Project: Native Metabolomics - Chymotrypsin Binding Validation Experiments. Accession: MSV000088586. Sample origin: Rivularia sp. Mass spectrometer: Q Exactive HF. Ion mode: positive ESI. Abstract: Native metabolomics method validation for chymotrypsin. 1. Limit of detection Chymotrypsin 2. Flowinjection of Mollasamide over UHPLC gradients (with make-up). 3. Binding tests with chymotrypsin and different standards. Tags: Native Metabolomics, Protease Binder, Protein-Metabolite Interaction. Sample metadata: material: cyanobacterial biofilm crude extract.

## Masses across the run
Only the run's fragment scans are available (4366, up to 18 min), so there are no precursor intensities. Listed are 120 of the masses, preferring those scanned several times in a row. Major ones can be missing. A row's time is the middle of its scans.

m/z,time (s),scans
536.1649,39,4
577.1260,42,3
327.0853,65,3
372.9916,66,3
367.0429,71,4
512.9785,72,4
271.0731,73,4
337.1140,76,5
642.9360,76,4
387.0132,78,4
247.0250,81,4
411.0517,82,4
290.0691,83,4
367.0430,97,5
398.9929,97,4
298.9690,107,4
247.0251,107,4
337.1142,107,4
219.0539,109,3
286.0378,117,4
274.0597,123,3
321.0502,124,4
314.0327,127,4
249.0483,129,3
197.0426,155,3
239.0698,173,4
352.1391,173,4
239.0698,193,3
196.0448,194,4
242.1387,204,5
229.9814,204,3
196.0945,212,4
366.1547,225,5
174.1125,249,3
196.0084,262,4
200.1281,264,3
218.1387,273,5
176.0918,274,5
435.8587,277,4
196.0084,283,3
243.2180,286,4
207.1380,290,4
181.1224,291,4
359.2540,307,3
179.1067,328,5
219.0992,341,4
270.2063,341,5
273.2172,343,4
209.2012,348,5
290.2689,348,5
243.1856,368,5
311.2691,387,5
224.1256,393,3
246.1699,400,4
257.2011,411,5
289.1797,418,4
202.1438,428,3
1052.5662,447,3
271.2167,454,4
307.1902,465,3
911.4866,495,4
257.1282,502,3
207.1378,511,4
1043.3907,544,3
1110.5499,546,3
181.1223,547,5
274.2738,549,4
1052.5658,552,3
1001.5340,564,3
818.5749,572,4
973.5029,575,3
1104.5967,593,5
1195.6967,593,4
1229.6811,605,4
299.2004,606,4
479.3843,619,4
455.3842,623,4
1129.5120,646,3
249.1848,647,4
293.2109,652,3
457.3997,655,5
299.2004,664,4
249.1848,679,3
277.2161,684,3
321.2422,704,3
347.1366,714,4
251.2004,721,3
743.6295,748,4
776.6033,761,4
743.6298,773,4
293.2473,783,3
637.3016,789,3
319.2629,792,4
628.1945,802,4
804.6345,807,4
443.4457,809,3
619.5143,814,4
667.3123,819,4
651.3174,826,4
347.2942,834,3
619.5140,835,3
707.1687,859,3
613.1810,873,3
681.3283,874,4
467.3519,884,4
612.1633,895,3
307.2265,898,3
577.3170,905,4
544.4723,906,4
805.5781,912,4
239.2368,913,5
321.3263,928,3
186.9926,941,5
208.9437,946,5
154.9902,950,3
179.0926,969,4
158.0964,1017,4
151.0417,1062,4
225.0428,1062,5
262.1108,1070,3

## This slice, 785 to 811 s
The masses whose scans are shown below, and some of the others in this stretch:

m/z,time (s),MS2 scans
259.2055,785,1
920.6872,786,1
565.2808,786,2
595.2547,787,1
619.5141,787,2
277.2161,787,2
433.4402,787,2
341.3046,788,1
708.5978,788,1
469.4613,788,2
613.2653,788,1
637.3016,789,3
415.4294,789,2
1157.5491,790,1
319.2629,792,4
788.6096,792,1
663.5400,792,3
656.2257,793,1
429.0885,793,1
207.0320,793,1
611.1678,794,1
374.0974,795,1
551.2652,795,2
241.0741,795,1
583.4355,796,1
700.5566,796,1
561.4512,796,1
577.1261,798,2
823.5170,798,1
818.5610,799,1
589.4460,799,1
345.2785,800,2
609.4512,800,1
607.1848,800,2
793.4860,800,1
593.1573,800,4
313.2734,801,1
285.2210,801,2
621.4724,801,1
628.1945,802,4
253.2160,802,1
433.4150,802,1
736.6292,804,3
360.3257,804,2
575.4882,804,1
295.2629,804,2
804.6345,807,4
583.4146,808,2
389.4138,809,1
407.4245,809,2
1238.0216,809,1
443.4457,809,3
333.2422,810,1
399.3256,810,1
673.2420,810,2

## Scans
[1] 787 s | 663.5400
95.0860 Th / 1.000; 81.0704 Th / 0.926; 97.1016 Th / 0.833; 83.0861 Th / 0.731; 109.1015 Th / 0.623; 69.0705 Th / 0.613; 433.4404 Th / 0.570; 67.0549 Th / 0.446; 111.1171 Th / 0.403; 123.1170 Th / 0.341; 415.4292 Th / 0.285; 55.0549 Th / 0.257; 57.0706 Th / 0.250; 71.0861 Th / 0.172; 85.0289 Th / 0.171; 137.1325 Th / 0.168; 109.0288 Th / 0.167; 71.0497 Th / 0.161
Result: Tentative composition C37H75O9+. (p = 0.67).
Peak assignments: 137.1325 = C10H17+ | 123.1170 = C9H15+ | 111.1171 = C8H15+ | 109.1015 = C8H13+ | 109.0288 = C6H5O2+ | 97.1016 = C7H13+ | 95.0860 = C7H11+ | 85.0289 = C4H5O2+ | 83.0861 = C6H11+ | 81.0704 = C6H9+ | 71.0861 = C5H11+ | 71.0497 = C4H7O+ | 69.0705 = C5H9+ | 67.0549 = C5H7+ | 57.0706 = C4H9+ | 55.0549 = C4H7+

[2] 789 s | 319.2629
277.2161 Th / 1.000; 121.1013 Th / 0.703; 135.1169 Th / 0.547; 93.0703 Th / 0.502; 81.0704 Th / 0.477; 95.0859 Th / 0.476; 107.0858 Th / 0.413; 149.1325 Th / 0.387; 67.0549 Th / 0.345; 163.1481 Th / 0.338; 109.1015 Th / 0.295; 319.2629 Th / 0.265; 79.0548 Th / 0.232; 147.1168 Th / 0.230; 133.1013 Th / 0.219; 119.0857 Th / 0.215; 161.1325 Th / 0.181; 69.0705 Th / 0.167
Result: Ion formula C21H35O2+; adduct and structure open. (p = 0.98).
Peak assignments: 319.2629 = precursor | 277.2161 = C18H29O2+ (C3H6 lost) | 163.1481 = C12H19+ | 161.1325 = C12H17+ | 149.1325 = C11H17+ | 147.1168 = C11H15+ | 135.1169 = C10H15+ | 133.1013 = C10H13+ | 121.1013 = C9H13+ | 119.0857 = C9H11+ | 109.1015 = C8H13+ | 107.0858 = C8H11+ | 95.0859 = C7H11+ | 93.0703 = C7H9+ | 81.0704 = C6H9+ | 79.0548 = C6H7+ | 69.0705 = C5H9+ | 67.0549 = C5H7+

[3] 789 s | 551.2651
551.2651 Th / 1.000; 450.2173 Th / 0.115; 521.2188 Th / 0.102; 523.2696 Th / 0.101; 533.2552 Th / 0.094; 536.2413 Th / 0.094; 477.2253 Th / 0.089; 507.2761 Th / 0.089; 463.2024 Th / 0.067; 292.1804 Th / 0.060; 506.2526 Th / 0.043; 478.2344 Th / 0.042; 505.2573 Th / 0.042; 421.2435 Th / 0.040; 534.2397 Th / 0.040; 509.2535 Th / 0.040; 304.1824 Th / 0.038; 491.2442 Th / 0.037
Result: Mass differences fit NH3 to 534.2397, H2O to 533.2552, CO2 to 507.2761.

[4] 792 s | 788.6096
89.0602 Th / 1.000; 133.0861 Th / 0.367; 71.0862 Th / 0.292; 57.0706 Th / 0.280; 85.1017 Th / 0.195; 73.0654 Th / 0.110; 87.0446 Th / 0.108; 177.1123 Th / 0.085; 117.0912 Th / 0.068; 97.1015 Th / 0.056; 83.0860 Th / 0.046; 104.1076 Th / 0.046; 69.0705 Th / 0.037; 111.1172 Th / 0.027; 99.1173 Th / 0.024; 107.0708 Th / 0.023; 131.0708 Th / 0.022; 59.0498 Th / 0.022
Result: C40H86NO13+; most likely C40H82O13 as [M+NH4]+. No structure assigned. (p = 0.99).
Peak assignments: 177.1123 = C8H17O4+ | 133.0861 = C6H13O3+ | 117.0912 = C6H13O2+ | 97.1015 = C7H13+ | 89.0602 = C4H9O2+ | 87.0446 = C4H7O2+ | 85.1017 = C6H13+ | 83.0860 = C6H11+ | 73.0654 = C4H9O+ | 71.0862 = C5H11+ | 57.0706 = C4H9+

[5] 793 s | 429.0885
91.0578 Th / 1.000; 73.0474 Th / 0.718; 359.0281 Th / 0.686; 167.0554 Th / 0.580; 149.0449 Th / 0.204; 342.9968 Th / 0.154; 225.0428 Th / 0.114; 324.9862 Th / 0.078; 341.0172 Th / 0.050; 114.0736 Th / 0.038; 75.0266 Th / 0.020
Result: Reads as siloxane background ion. (p = 0.95)

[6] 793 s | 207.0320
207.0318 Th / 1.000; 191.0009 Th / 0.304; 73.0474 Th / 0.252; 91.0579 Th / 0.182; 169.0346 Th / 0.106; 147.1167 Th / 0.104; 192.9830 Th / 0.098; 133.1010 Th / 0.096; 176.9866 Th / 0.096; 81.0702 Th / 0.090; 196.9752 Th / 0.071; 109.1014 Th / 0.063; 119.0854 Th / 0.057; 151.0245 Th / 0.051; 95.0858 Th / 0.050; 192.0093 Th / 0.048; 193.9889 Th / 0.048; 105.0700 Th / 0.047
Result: Low-mass fragments fit 81.0702 C6H9+.

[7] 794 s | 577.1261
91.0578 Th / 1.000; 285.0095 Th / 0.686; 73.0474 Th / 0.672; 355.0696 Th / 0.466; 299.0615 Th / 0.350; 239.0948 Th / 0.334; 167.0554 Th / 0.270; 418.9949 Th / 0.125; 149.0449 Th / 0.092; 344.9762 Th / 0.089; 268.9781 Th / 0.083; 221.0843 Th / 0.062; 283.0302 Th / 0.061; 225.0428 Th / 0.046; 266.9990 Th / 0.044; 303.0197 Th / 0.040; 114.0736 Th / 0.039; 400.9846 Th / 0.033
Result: Reads as siloxane background ion. (p = 0.95)

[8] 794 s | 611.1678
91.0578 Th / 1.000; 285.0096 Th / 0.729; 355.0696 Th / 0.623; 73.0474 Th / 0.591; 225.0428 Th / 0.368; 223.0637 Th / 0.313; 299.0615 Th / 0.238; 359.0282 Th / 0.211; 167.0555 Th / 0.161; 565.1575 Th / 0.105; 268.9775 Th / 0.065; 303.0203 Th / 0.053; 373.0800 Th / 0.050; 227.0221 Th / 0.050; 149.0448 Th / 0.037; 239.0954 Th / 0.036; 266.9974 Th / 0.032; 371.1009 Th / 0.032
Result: Reads as siloxane background ion. (p = 0.95)

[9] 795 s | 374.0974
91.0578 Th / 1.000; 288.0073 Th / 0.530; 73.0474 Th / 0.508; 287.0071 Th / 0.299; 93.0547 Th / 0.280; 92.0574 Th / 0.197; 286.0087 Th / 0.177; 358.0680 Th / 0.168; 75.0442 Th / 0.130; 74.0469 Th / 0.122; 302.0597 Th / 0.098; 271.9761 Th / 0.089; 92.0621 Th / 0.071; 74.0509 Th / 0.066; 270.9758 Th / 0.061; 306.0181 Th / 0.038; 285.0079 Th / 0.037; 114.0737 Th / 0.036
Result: Low-mass fragments fit 93.0547 C3H9O3+, 75.0442 C3H7O2+.

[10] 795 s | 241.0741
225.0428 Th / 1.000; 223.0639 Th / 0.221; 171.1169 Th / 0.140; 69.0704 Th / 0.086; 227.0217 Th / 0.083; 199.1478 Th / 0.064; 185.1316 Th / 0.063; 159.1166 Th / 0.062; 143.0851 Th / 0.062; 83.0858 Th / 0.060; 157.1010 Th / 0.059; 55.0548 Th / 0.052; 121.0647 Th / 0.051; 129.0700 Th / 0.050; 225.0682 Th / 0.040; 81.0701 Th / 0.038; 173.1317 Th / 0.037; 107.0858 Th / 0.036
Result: Tentative composition C8H17O6S+. The call may need more than this one scan. (p = 0.73).
Peak assignments: 225.0428 = C7H13O6S+ (CH4 lost) | 223.0639 = C8H15O5S+ (H2O lost) | 121.0647 = C8H9O+ | 83.0858 = C6H11+ | 69.0704 = C5H9+ | 55.0548 = C4H7+

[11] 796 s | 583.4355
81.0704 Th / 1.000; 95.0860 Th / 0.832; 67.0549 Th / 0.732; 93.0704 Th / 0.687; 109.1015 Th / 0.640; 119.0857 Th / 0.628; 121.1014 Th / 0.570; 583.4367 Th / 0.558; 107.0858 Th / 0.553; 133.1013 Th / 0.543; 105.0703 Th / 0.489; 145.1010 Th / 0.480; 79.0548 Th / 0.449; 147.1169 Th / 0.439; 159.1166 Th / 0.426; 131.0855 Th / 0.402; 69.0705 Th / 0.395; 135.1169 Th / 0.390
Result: Tentative composition C37H59O5+.
Peak assignments: 583.4367 = precursor | 159.1166 = C12H15+ | 147.1169 = C11H15+ | 145.1010 = C11H13+ | 135.1169 = C10H15+ | 133.1013 = C10H13+ | 131.0855 = C10H11+ | 121.1014 = C9H13+ | 119.0857 = C9H11+ | 109.1015 = C8H13+ | 107.0858 = C8H11+ | 105.0703 = C8H9+ | 95.0860 = C7H11+ | 93.0704 = C7H9+ | 81.0704 = C6H9+ | 79.0548 = C6H7+ | 69.0705 = C5H9+ | 67.0549 = C5H7+

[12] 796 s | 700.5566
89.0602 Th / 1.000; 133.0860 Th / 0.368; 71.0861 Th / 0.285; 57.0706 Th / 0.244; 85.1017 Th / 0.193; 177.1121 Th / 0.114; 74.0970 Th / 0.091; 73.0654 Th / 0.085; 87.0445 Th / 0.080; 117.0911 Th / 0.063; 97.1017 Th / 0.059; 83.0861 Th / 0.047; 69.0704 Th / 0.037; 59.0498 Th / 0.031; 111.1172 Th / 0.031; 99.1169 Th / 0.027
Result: [M+NH4]+ of C36H74O11; a weak lead is CCCCCCCCCCCCCCCCOCCOCCOCCOCCOCCOCCOCCOCCOCCOCCO or something close to it. (p = 0.51). Class: Organooxygen compounds.
Peak assignments: 177.1121 = C8H17O4+ | 133.0860 = C6H13O3+ | 117.0911 = C6H13O2+ | 97.1017 = C7H13+ | 89.0602 = C4H9O2+ | 87.0445 = C4H7O2+ | 85.1017 = C6H13+ | 83.0861 = C6H11+ | 73.0654 = C4H9O+ | 71.0861 = C5H11+ | 57.0706 = C4H9+

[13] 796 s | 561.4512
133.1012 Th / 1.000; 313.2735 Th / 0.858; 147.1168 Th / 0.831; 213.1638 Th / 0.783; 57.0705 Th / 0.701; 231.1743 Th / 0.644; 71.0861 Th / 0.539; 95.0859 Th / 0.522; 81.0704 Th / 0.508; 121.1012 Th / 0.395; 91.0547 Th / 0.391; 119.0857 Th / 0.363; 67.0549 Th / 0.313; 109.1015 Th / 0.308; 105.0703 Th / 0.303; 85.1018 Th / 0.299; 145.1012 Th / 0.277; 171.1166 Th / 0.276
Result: C35H61O5+; most likely C35H60O5 as [M+H]+. No structure assigned. (p = 0.86).
Peak assignments: 231.1743 = C16H23O+ | 213.1638 = C16H21+ | 171.1166 = C13H15+ | 147.1168 = C11H15+ | 145.1012 = C11H13+ | 133.1012 = C10H13+ | 121.1012 = C9H13+ | 119.0857 = C9H11+ | 109.1015 = C8H13+ | 105.0703 = C8H9+ | 95.0859 = C7H11+ | 91.0547 = C7H7+ | 85.1018 = C6H13+ | 81.0704 = C6H9+ | 71.0861 = C5H11+ | 67.0549 = C5H7+ | 57.0705 = C4H9+

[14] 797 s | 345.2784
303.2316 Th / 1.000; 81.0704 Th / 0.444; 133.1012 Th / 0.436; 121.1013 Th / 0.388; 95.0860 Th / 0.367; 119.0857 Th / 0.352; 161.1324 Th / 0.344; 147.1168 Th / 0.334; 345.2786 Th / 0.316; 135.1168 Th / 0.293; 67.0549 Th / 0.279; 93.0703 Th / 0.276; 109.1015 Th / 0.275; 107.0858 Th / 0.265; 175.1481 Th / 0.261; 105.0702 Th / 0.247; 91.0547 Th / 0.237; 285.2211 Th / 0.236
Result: A weak lead: FA 20:5 ester of isopropanol, C23H36O2, [M+H]+. (p = 0.65).
Peak assignments: 345.2786 = precursor | 303.2316 = C20H31O2+ (C3H6 lost) | 285.2211 = C20H29O+ (C3H8O lost) | 175.1481 = C13H19+ | 161.1324 = C12H17+ | 147.1168 = C11H15+ | 135.1168 = C10H15+ | 133.1012 = C10H13+ | 121.1013 = C9H13+ | 119.0857 = C9H11+ | 109.1015 = C8H13+ | 107.0858 = C8H11+ | 105.0702 = C8H9+ | 95.0860 = C7H11+ | 93.0703 = C7H9+ | 91.0547 = C7H7+ | 81.0704 = C6H9+ | 67.0549 = C5H7+

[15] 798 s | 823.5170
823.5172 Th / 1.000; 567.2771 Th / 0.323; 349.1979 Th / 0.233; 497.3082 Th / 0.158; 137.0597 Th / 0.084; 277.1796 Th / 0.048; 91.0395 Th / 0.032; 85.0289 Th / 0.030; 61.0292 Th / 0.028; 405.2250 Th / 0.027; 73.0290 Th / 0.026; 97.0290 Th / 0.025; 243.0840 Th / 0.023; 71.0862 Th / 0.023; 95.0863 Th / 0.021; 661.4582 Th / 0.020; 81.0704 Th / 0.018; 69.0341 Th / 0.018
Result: Low-mass fragments fit 97.0290 C5H5O2+, 91.0395 C3H7O3+, 85.0289 C4H5O2+, 81.0704 C6H9+, 73.0290 C3H5O2+, 69.0341 C4H5O+.

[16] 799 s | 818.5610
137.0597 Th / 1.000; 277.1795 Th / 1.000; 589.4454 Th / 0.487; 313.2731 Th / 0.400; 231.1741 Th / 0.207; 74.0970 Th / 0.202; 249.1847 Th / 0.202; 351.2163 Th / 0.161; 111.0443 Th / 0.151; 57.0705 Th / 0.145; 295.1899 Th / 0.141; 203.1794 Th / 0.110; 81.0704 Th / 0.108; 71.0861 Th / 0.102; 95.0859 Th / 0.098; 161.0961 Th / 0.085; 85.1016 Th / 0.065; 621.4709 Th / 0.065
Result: Low-mass fragments fit 161.0961 C11H13O+, 111.0443 C6H7O2+, 95.0859 C7H11+, 85.1016 C6H13+, 81.0704 C6H9+, 74.0970 C4H12N+, 71.0861 C5H11+.

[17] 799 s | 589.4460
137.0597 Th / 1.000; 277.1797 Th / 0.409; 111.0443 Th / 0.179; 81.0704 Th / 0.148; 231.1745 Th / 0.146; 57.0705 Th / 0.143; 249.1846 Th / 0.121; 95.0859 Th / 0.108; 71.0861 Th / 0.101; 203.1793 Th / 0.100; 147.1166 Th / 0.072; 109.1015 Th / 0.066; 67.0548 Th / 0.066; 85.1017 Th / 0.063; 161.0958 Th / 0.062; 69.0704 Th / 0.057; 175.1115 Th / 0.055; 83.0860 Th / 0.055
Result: Low-mass fragments fit 111.0443 C6H7O2+, 109.1015 C8H13+, 95.0859 C7H11+, 85.1017 C6H13+, 83.0860 C6H11+, 81.0704 C6H9+, 71.0861 C5H11+, 69.0704 C5H9+, 67.0548 C5H7+.

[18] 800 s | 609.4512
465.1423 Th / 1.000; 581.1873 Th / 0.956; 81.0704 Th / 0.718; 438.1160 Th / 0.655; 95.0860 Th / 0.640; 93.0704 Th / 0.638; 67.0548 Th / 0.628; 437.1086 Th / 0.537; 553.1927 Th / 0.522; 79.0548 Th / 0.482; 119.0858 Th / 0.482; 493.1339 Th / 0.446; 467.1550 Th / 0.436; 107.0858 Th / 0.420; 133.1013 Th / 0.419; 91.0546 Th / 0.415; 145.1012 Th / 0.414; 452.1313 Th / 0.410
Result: Tentative composition C39H61O5+. (p = 0.80).
Peak assignments: 145.1012 = C11H13+ | 133.1013 = C10H13+ | 119.0858 = C9H11+ | 107.0858 = C8H11+ | 95.0860 = C7H11+ | 93.0704 = C7H9+ | 91.0546 = C7H7+ | 81.0704 = C6H9+ | 79.0548 = C6H7+ | 67.0548 = C5H7+

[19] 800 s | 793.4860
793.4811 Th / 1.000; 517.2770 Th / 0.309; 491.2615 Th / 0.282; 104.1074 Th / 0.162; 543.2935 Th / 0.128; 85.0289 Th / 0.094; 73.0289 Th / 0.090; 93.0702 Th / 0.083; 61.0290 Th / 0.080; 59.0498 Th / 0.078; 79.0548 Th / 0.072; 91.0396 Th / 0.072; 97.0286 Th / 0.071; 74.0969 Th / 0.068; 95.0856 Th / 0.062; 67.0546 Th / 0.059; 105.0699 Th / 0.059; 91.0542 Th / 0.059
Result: Low-mass fragments fit 105.0699 C8H9+, 104.1074 C5H14NO+, 97.0286 C5H5O2+, 95.0856 C7H11+, 93.0702 C7H9+, 91.0542 C7H7+, 91.0396 C3H7O3+, 85.0289 C4H5O2+, 79.0548 C6H7+, 74.0969 C4H12N+, 73.0289 C3H5O2+, 67.0546 C5H7+, 61.0290 C2H5O2+, 59.0498 C3H7O+. Commonly read as 104.1074 (choline), 91.0542 (benzyl or tropylium), though other structures fit.

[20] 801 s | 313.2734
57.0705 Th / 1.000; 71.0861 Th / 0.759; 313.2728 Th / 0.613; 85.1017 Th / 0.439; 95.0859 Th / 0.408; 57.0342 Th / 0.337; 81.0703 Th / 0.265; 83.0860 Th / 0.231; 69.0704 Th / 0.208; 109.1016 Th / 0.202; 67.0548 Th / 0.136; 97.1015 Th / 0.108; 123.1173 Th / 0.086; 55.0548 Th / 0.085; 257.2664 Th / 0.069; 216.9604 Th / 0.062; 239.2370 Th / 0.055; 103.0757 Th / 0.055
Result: A weak lead: MG 16:0, C19H38O4, [M+H-H2O]+. (p = 0.62).
Peak assignments: 313.2728 = precursor | 239.2370 = C16H31O+ (C3H6O2 lost) | 123.1173 = C9H15+ | 109.1016 = C8H13+ | 103.0757 = C5H11O2+ | 97.1015 = C7H13+ | 95.0859 = C7H11+ | 85.1017 = C6H13+ | 83.0860 = C6H11+ | 81.0703 = C6H9+ | 71.0861 = C5H11+ | 69.0704 = C5H9+ | 67.0548 = C5H7+ | 57.0705 = C4H9+ | 57.0342 = C3H5O+ | 55.0548 = C4H7+

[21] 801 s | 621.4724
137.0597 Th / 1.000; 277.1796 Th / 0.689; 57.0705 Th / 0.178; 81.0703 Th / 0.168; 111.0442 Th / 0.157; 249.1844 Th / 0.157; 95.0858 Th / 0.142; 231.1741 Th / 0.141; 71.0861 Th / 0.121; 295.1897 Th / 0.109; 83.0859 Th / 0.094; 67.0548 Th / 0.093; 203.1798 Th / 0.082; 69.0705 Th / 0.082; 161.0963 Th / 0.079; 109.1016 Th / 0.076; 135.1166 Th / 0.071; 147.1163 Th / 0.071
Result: Tentative composition C37H65O7+. (p = 0.64).
Peak assignments: 277.1796 = C17H25O3+ | 231.1741 = C16H23O+ | 203.1798 = C15H23+ | 161.0963 = C11H13O+ | 147.1163 = C11H15+ | 137.0597 = C8H9O2+ | 135.1166 = C10H15+ | 111.0442 = C6H7O2+ | 109.1016 = C8H13+ | 95.0858 = C7H11+ | 83.0859 = C6H11+ | 81.0703 = C6H9+ | 71.0861 = C5H11+ | 69.0705 = C5H9+ | 67.0548 = C5H7+ | 57.0705 = C4H9+

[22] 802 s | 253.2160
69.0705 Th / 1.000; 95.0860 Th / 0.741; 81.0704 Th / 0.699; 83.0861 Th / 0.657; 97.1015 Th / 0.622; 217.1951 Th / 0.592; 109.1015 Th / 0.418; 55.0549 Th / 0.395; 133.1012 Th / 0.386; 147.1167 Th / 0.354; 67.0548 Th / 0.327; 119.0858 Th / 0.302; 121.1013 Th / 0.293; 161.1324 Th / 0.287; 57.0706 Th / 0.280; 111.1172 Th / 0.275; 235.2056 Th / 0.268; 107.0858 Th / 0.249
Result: Ion formula C16H29O2+; adduct and structure open. (p = 1.00).
Peak assignments: 235.2056 = C16H27O+ (H2O lost) | 217.1951 = C16H25+ (2 H2O lost) | 133.1012 = C10H13+ | 121.1013 = C9H13+ | 119.0858 = C9H11+ | 111.1172 = C8H15+ | 109.1015 = C8H13+ | 107.0858 = C8H11+ | 97.1015 = C7H13+ | 95.0860 = C7H11+ | 83.0861 = C6H11+ | 81.0704 = C6H9+ | 69.0705 = C5H9+ | 67.0548 = C5H7+ | 57.0706 = C4H9+ | 55.0549 = C4H7+

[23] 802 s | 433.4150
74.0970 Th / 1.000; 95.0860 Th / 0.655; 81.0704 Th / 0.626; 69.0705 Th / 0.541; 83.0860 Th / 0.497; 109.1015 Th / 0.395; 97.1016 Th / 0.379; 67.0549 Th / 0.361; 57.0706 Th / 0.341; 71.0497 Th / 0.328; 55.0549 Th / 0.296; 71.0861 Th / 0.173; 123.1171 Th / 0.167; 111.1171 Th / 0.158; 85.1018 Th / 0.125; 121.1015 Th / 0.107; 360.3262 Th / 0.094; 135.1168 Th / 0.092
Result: Tentative composition C28H53N2O+. (p = 0.53).
Peak assignments: 360.3262 = C24H42NO+ (C4H11N lost) | 135.1168 = C10H15+ | 123.1171 = C9H15+ | 121.1015 = C9H13+ | 111.1171 = C8H15+ | 109.1015 = C8H13+ | 97.1016 = C7H13+ | 95.0860 = C7H11+ | 85.1018 = C6H13+ | 83.0860 = C6H11+ | 81.0704 = C6H9+ | 74.0970 = C4H12N+ | 71.0861 = C5H11+ | 71.0497 = C4H7O+ | 69.0705 = C5H9+ | 67.0549 = C5H7+ | 57.0706 = C4H9+ | 55.0549 = C4H7+

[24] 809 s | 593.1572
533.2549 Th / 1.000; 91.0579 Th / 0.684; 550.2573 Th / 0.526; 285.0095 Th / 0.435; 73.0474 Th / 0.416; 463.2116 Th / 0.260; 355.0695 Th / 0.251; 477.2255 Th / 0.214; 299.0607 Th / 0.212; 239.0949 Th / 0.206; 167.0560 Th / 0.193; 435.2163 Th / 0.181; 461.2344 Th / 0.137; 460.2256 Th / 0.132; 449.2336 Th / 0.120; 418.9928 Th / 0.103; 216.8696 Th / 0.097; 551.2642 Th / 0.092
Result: Reads as siloxane background ion. A better scan would help confirm this. (p = 0.93)

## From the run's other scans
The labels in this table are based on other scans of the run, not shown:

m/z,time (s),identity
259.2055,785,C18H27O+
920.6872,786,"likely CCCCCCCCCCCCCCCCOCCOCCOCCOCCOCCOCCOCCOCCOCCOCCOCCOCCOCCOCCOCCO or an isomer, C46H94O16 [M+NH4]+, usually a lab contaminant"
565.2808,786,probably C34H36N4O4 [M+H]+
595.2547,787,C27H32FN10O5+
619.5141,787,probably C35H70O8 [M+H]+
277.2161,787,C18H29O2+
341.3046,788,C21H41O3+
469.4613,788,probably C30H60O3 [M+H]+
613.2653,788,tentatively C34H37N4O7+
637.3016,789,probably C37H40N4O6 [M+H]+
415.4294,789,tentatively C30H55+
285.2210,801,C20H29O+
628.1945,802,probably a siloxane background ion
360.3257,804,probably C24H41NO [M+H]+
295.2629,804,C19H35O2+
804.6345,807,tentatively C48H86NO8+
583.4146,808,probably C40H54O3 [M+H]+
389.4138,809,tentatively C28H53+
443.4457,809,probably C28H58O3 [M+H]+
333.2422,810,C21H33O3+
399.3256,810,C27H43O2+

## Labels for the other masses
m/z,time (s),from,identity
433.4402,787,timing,probably [M+H-2H2O]+ of the molecule that gives 469.4613 (C30H60O3)
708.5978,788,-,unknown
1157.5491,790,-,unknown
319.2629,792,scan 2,C21H35O2+
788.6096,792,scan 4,probably C40H82O13 [M+NH4]+
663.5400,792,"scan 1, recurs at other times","tentatively C37H75O9+ (perhaps background, or a peak's tail)"
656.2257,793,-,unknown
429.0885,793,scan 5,probably a siloxane background ion
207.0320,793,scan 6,unknown
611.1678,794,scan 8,probably a siloxane background ion
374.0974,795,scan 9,unknown
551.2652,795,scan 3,unknown
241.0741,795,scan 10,tentatively C8H17O6S+
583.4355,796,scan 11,tentatively C37H59O5+
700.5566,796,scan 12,"tentatively CCCCCCCCCCCCCCCCOCCOCCOCCOCCOCCOCCOCCOCCOCCOCCO or an isomer, C36H74O11 [M+NH4]+, usually a lab contaminant"
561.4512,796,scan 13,probably C35H60O5 [M+H]+
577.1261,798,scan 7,probably a siloxane background ion
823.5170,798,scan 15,unknown
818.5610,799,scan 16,unknown
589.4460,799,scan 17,unknown
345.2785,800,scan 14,"tentatively FA 20:5 ester of isopropanol, C23H36O2 [M+H]+"
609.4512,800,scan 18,tentatively C39H61O5+
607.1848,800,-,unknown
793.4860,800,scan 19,unknown
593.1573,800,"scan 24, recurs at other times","probably a siloxane background ion (perhaps background, or a peak's tail)"
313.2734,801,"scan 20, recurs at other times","tentatively MG 16:0, C19H38O4 [M+H-H2O]+ (perhaps background, or a peak's tail)"
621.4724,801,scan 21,tentatively C37H65O7+
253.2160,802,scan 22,C16H29O2+
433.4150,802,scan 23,tentatively C28H53N2O+
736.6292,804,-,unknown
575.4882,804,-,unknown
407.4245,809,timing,probably [M+H-2H2O]+ of the molecule that gives 443.4457 (C28H58O3)
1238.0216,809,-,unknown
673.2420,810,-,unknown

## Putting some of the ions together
- At 788 s, 2 masses probably come from one molecule, C30H60O3: 469.4613 [M+H]+ and 433.4402 [M+H-2H2O]+.
- At 809 s, 2 masses probably come from one molecule, C28H58O3: 443.4457 [M+H]+ and 407.4245 [M+H-2H2O]+.